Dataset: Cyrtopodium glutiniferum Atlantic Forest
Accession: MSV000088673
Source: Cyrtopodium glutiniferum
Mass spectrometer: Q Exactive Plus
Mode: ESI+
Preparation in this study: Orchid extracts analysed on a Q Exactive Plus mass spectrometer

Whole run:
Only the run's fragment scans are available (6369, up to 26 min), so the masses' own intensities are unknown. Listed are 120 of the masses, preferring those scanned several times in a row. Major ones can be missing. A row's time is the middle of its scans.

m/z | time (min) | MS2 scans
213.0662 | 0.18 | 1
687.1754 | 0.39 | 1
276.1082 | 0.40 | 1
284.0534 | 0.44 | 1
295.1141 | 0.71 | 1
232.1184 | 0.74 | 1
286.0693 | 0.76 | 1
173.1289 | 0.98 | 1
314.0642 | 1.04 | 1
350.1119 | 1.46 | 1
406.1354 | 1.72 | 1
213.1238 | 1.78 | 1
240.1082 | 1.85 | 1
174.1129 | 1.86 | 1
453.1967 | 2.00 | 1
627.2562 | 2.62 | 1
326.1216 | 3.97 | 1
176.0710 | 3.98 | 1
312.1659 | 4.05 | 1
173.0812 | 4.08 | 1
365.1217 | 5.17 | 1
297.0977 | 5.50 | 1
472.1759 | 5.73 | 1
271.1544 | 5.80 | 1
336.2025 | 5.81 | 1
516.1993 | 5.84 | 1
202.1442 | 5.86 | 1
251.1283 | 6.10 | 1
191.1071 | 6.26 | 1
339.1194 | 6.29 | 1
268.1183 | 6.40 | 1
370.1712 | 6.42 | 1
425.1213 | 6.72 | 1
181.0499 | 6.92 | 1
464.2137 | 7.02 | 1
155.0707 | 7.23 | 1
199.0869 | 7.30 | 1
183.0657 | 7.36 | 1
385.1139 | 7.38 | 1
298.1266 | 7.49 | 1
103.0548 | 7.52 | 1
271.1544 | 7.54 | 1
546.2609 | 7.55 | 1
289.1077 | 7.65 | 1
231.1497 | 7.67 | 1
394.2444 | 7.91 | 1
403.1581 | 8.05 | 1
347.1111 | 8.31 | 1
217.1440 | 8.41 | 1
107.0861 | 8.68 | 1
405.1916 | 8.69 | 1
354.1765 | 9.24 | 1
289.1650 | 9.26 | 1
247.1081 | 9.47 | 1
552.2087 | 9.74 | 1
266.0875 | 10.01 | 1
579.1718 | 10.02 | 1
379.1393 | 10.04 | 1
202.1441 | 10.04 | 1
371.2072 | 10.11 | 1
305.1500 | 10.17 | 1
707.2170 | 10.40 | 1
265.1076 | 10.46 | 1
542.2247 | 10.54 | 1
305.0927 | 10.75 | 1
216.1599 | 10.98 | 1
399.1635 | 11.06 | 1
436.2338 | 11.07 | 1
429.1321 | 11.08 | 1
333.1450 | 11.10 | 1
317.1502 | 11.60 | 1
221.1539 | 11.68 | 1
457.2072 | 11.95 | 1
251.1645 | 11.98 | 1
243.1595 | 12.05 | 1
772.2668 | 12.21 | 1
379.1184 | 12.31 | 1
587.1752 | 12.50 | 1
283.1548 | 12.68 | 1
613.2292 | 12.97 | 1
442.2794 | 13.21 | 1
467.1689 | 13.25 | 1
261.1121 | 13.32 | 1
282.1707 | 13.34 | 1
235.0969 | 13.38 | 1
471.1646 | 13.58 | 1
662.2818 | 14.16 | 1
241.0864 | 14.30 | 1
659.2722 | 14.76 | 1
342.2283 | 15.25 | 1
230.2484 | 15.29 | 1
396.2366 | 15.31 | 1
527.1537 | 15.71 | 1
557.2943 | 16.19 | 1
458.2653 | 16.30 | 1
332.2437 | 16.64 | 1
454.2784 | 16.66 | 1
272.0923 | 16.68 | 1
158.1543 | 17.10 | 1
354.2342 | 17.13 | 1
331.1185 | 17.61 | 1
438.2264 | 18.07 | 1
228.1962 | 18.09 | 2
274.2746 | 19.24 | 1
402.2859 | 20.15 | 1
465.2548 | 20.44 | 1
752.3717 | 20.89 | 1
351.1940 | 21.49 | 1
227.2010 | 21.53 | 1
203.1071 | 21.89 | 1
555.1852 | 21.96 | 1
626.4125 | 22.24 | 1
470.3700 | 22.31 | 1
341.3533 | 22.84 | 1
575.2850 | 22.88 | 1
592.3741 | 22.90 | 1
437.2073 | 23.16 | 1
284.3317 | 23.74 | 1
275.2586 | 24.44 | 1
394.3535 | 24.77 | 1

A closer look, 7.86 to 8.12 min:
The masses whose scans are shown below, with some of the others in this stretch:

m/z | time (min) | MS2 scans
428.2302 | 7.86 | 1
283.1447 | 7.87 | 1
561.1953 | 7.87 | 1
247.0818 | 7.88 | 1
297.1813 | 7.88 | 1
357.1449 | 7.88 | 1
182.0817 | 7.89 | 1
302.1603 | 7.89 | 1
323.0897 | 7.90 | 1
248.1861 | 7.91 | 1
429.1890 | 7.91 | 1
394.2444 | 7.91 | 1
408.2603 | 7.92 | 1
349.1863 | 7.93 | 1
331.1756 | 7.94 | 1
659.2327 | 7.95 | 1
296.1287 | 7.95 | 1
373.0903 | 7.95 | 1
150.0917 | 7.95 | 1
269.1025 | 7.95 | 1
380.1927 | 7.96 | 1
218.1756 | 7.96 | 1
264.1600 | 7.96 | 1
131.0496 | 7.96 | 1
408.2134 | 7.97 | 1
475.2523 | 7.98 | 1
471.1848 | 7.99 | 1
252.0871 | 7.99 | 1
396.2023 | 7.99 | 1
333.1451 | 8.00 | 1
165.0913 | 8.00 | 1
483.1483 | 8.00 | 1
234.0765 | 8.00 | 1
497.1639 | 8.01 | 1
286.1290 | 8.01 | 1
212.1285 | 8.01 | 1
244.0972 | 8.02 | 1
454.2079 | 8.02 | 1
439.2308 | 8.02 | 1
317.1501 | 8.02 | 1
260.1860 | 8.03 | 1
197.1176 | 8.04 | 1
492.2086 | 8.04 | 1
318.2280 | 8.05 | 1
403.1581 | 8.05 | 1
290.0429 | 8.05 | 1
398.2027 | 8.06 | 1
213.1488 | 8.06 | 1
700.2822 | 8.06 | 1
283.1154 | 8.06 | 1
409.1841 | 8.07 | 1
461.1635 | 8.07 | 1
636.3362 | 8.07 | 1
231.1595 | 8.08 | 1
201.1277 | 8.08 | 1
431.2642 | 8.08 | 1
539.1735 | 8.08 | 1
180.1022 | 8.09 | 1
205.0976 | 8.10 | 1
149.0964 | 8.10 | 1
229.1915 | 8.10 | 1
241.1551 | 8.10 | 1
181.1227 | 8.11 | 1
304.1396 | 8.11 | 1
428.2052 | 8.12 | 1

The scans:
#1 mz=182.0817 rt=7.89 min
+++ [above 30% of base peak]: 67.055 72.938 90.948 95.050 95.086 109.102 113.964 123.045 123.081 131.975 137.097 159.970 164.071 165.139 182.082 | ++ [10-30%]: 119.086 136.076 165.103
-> Losses from the precursor: H2O to 164.071, CH2O2 to 136.076. Assigned ions: 95.050 C6H7O+, 67.055 C5H7+. Best ion formula, uncertain: C9H12NO3+.

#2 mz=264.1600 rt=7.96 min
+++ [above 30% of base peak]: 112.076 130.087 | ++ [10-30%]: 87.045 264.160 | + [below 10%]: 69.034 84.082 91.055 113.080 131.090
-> Assigned ions: 130.087 C6H12NO2+, 112.076 C6H10NO+, 87.045 C4H7O2+, 69.034 C4H5O+. C15H22NO3+; most likely C15H21NO3 as [M+H]+. No structure assigned. Estimated probability 0.96.

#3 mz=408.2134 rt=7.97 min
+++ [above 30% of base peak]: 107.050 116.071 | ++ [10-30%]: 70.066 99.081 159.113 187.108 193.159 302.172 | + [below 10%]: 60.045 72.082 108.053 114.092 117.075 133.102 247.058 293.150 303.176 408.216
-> Assigned product ions: 302.172 C13H24N3O5+, 193.159 C13H21O+, 159.113 C7H15N2O2+, 116.071 C5H10NO2+, 107.050 C7H7O+, 70.066 C4H8N+. C20H30N3O6+; most likely C20H29N3O6 as [M+H]+. No structure assigned. Estimated probability 0.94. Likely class: Carboxylic acids and derivatives.

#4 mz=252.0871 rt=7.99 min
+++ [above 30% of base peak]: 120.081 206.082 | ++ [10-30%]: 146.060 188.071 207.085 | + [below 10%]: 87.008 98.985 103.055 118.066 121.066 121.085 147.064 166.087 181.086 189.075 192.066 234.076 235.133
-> Losses from the precursor: CH2O2 to 206.082, CH2O2 + H2O to 188.071. Fragments: 206.082 C11H12NO3+, 188.071 C11H10NO2+, 146.060 C9H8NO+, 120.081 C8H10N+. Likely n-carboxyacetyl-d-phenylalanine, O=C(O)CC(=O)NC(Cc1ccccc1)C(=O)O (C12H13NO5, [M+H]+). Estimated probability 0.74. Likely class: Carboxylic acids and derivatives.
Candidates for C12H13NO5 [M+H]+, with the chance of each: n-carboxyacetyl-d-phenylalanine, O=C(O)CC(=O)NC(Cc1ccccc1)C(=O)O, p=74% | none of these, p=26%

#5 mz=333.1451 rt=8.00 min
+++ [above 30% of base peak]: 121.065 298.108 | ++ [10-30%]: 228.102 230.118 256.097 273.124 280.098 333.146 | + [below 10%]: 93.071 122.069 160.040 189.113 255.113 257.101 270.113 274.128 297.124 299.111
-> Losses from the precursor: H2O + NH3 to 298.108, C2H4O2 to 273.124. Assigned product ions: 280.098 C17H14NO3+, 273.124 C15H17N2O3+, 228.102 C14H14NO2+, 121.065 C8H9O+. Best ion formula, uncertain: C17H21N2O5+. Estimated probability 0.79.

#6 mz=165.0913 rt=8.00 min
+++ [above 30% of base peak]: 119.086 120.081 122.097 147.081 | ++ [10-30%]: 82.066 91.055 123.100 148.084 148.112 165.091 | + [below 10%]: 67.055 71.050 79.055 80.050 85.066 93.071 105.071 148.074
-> Losses from the precursor: H2O to 147.081, CH2O2 to 119.086. Low-mass fragments fit 147.081 C10H11O+, 120.081 C8H10N+, 119.086 C9H11+, 91.055 C7H7+, 79.055 C6H7+. No formula scored well. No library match.

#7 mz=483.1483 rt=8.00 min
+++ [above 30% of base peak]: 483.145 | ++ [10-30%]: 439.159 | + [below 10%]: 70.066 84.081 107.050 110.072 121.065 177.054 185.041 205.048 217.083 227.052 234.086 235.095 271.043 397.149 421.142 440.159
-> Losses from the precursor: CO2 to 439.159, C3H2O3 to 397.149. Low-mass fragments fit 121.065 C8H9O+, 110.072 C5H8N3+, 107.050 C7H7O+, 84.081 C5H10N+, 70.066 C4H8N+. No formula scored well. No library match.

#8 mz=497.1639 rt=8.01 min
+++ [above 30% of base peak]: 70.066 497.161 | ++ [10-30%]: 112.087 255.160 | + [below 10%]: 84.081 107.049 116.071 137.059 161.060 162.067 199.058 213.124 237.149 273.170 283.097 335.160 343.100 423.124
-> Low-mass fragments fit 112.087 C5H10N3+, 70.066 C4H8N+. No formula scored well. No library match.

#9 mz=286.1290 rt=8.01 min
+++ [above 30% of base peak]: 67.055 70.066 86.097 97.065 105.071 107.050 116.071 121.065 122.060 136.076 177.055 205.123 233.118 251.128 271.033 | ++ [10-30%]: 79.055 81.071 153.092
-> Assigned ions: 136.076 C8H10NO+, 116.071 C5H10NO2+. Best ion formula, uncertain: C13H20NO6+. Estimated probability 0.58.

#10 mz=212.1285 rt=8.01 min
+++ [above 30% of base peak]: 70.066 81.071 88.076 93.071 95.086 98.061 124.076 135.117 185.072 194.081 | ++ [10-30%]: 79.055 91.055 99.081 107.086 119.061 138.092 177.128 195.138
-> Assigned ions: 135.117 C10H15+, 93.071 C7H9+, 81.071 C6H9+, 70.066 C4H8N+. Composition C11H18NO3+; not identified further. Estimated probability 1.00.

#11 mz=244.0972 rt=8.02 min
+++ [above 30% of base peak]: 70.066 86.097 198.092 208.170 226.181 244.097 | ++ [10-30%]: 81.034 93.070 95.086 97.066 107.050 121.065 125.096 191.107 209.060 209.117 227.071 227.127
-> Losses from the precursor: NH3 to 227.071, H2O + NH3 to 209.060, CH2O2 to 198.092. Best ion formula, uncertain: C14H14NO3+. This ion alone may not settle the call.

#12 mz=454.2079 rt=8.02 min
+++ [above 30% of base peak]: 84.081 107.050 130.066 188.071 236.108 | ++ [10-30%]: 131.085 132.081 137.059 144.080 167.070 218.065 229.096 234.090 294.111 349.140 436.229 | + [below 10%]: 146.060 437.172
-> Low-mass fragments fit 132.081 C9H10N+, 130.066 C9H8N+, 107.050 C7H7O+, 84.081 C5H10N+. No formula scored well. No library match.

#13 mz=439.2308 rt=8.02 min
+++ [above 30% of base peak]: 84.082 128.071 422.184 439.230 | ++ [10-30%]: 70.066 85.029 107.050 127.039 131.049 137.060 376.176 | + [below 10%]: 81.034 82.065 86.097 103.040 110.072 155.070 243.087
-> Best ion formula, uncertain: C18H35N2O10+. This ion alone may not settle the call. Estimated probability 0.55.

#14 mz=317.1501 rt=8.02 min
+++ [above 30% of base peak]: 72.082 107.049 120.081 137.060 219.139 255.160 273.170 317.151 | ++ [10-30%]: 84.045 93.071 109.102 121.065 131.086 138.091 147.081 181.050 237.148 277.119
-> Composition C17H21N2O4+; not identified further. This scan alone may not settle the call. Estimated probability 0.94.

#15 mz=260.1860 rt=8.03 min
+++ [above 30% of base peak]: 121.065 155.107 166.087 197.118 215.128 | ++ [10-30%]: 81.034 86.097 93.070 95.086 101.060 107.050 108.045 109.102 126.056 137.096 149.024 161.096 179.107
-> Losses from the precursor: C2H7N to 215.128. Low-mass fragments fit 155.107 C9H15O2+, 109.102 C8H13+, 101.060 C5H9O2+, 95.086 C7H11+, 86.097 C5H12N+. No formula scored well. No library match.

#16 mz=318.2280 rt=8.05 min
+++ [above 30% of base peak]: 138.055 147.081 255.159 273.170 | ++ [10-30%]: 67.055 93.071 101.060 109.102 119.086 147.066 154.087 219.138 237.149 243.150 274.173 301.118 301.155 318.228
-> Losses from the precursor: C2H7N to 273.170. Low-mass fragments fit 147.066 C6H11O4+, 109.102 C8H13+, 101.060 C5H9O2+, 93.071 C7H9+. No formula scored well. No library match.

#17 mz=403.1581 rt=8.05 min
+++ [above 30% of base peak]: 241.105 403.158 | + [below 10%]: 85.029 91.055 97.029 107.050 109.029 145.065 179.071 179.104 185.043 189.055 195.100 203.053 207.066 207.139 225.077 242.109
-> Assigned product ions: 241.105 C10H18NaO5+, 203.053 C6H12NaO6+, 195.100 C9H16NaO3+. C16H28NaO10+; most likely C16H28O10 as [M+Na]+. No structure assigned. Estimated probability 0.98.

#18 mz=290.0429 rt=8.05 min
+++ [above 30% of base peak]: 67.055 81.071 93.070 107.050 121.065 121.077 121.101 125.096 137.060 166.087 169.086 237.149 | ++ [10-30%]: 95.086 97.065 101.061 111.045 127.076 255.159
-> Elutes with scan 4, and the two masses fit one molecule, C12H13NO5, as [M+H]+ there and [M+K]+ here. [M+K]+ of C12H13NO5; best candidate, uncertain: n-carboxyacetyl-d-phenylalanine, O=C(O)CC(=O)NC(Cc1ccccc1)C(=O)O. Estimated probability 0.65. Likely class: Carboxylic acids and derivatives. This ion alone may not settle the call.

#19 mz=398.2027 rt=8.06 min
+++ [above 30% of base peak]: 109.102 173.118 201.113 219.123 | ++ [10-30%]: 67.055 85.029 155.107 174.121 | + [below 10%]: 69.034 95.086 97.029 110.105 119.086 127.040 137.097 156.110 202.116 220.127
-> Elutes with scan 17, and the two masses fit one molecule, C16H28O10, as [M+Na]+ there and [M+NH4]+ here. That would make the ion C16H32NO10+.

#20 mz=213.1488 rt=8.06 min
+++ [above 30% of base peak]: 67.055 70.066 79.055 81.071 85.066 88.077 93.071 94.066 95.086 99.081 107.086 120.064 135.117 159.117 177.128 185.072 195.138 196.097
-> Losses from the precursor: H2O to 195.138, 2 H2O to 177.128, 3 H2O to 159.117. Low-mass fragments fit 135.117 C10H15+, 95.086 C7H11+, 93.071 C7H9+, 81.071 C6H9+, 79.055 C6H7+. No formula scored well. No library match.

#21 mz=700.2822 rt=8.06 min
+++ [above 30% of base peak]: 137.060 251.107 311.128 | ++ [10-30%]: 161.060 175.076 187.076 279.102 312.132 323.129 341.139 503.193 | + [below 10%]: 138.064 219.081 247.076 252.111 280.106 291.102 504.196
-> Assigned ions: 311.128 C19H19O4+, 251.107 C17H15O2+, 137.060 C8H9O2+. [M+NH4]+ of C32H42O16; a weak lead is COc1cc(C2Oc3c(OC)cc(C=CCOC4OC(CO)C(O)C(O)C4O)cc3C2CO)ccc1OC1OC(CO)C(O)C(O)C1O or something close to it. Estimated probability 0.52. Likely class: 2-arylbenzofuran flavonoids.

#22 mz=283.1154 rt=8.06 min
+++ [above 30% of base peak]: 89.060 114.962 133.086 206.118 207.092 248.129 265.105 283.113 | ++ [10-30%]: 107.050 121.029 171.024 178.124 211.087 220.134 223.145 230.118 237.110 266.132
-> Losses from the precursor: H2O to 265.105, CH2O2 to 237.110. Low-mass fragments fit 133.086 C6H13O3+, 107.050 C7H7O+, 89.060 C4H9O2+. No formula scored well. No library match.

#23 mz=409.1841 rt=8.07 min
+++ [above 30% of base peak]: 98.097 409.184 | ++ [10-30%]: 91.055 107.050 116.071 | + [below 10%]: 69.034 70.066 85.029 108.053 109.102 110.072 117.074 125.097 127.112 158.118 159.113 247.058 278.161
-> Low-mass fragments fit 158.118 C8H16NO2+, 116.071 C5H10NO2+, 107.050 C7H7O+, 98.097 C6H12N+, 91.055 C7H7+. No formula scored well. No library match.

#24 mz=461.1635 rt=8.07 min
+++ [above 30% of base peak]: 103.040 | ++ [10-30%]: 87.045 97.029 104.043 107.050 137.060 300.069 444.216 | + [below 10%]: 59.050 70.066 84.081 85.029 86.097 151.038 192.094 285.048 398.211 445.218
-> Low-mass fragments fit 107.050 C7H7O+, 103.040 C4H7O3+, 97.029 C5H5O2+, 87.045 C4H7O2+, 86.097 C5H12N+. No formula scored well. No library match.

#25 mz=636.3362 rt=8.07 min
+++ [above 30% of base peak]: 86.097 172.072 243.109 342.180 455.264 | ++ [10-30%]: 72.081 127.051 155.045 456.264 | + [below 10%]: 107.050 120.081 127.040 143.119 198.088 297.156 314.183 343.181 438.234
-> Assigned ions: 455.264 C20H35N6O6+, 342.180 C14H24N5O5+, 172.072 C6H10N3O3+, 155.045 C6H7N2O3+, 127.051 C5H7N2O2+, 86.097 C5H12N+. Best ion formula, uncertain: C29H46N7O9+. Estimated probability 0.51.

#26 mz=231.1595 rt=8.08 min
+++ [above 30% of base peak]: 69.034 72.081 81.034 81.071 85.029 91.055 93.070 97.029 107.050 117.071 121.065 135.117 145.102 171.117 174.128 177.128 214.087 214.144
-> Losses from the precursor: 3 H2O to 177.128. Low-mass fragments fit 174.128 C12H16N+, 85.029 C4H5O2+, 81.071 C6H9+, 72.081 C4H10N+. No formula scored well. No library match.

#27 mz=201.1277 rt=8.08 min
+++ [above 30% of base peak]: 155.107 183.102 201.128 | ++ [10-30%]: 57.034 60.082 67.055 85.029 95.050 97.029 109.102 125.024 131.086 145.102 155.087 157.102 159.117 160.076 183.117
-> Losses from the precursor: H2O to 183.117, C2H2O to 159.117, C2H6O to 155.087. Low-mass fragments fit 157.102 C12H13+, 145.102 C11H13+, 131.086 C10H11+, 109.102 C8H13+, 95.050 C6H7O+. No formula scored well. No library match.

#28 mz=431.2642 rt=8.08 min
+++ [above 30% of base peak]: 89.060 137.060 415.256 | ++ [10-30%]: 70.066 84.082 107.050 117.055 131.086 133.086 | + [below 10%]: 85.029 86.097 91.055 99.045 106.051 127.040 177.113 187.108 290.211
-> Low-mass fragments fit 133.086 C6H13O3+, 117.055 C5H9O3+, 107.050 C7H7O+, 89.060 C4H9O2+, 84.082 C5H10N+. No formula scored well. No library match.

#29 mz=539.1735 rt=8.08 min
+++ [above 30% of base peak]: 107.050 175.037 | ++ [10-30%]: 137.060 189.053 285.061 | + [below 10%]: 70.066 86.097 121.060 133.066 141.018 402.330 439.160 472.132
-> Low-mass fragments fit 107.050 C7H7O+, 86.097 C5H12N+, 70.066 C4H8N+. No formula scored well. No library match.

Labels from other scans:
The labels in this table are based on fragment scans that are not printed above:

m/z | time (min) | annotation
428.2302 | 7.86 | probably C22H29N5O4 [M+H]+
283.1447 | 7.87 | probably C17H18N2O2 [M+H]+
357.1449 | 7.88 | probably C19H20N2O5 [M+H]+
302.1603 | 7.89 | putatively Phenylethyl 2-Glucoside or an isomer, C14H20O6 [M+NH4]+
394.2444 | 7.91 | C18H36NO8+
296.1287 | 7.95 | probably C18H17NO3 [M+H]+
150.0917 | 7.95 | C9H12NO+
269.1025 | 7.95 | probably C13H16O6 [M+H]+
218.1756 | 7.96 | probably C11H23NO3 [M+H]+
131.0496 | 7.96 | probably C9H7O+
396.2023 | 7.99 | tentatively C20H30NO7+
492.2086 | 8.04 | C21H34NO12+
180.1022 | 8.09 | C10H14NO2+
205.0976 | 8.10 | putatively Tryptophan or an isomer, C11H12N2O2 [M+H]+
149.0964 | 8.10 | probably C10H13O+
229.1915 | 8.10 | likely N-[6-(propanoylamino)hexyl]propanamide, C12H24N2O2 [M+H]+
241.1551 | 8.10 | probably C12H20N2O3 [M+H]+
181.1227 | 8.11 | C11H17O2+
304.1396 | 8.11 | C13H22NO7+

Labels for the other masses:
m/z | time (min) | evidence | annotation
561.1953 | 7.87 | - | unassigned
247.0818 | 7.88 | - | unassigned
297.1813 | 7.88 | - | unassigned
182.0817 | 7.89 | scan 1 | tentatively C9H12NO3+
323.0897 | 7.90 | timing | probably [M+K]+ of the molecule that gives 302.1603 (putatively Phenylethyl 2-Glucoside or an isomer)
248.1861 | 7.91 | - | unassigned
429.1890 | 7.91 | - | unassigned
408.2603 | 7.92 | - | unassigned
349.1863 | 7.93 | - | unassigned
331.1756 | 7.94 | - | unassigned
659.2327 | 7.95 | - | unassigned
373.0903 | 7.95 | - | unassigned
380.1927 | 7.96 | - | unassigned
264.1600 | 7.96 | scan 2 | probably C15H21NO3 [M+H]+
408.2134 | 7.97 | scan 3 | probably C20H29N3O6 [M+H]+
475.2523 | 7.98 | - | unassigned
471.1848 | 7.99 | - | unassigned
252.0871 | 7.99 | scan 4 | likely n-carboxyacetyl-d-phenylalanine, C12H13NO5 [M+H]+
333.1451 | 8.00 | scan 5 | tentatively C17H21N2O5+
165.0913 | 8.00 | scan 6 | unassigned
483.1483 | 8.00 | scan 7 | unassigned
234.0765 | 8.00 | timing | probably [M+H-H2O]+ of the molecule that gives 252.0871 (likely n-carboxyacetyl-d-phenylalanine)
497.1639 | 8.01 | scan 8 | unassigned
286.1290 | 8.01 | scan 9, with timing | probably [M+NH4]+ of the molecule that gives 269.1025 (C13H16O6)
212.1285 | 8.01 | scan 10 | C11H18NO3+
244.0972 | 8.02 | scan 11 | tentatively C14H14NO3+
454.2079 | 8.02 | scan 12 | unassigned
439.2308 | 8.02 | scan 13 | tentatively C18H35N2O10+
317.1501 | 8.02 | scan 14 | probably C17H21N2O4+
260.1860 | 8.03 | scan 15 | unassigned
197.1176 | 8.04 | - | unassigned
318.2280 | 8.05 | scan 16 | unassigned
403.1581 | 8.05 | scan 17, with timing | probably [M+Na]+ of the molecule that gives 398.2027 (C16H28O10)
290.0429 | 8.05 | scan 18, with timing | probably [M+K]+ of the molecule that gives 252.0871 (likely n-carboxyacetyl-d-phenylalanine)
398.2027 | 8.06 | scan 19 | probably C16H28O10 [M+NH4]+
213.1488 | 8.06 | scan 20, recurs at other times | unassigned (perhaps background, or a peak's tail)
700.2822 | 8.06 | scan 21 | tentatively COc1cc(C2Oc3c(OC)cc(C=CCOC4OC(CO)C(O)C(O)C4O)cc3C2CO)ccc1OC1OC(CO)C(O)C(O)C1O or an isomer, C32H42O16 [M+NH4]+
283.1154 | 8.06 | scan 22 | unassigned
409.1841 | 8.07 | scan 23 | unassigned
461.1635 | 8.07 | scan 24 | unassigned
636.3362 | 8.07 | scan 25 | tentatively C29H46N7O9+
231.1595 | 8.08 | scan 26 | unassigned
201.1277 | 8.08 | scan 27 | unassigned
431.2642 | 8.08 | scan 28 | unassigned
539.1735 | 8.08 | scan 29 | unassigned
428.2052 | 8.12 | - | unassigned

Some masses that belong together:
- At 7.89 min, 2 masses probably come from one molecule, putatively Phenylethyl 2-Glucoside or an isomer (C14H20O6): 302.1603 [M+NH4]+ and 323.0897 [M+K]+.
- At 7.95 min, 2 masses probably come from one molecule, C13H16O6: 269.1025 [M+H]+ and 286.1290 [M+NH4]+.
- At 7.99 min, 3 masses probably come from one molecule, likely n-carboxyacetyl-d-phenylalanine (C12H13NO5): 252.0871 [M+H]+, 290.0429 [M+K]+ and 234.0765 [M+H-H2O]+.
- At 8.06 min, 2 masses probably come from one molecule, C16H28O10: 398.2027 [M+NH4]+ and 403.1581 [M+Na]+.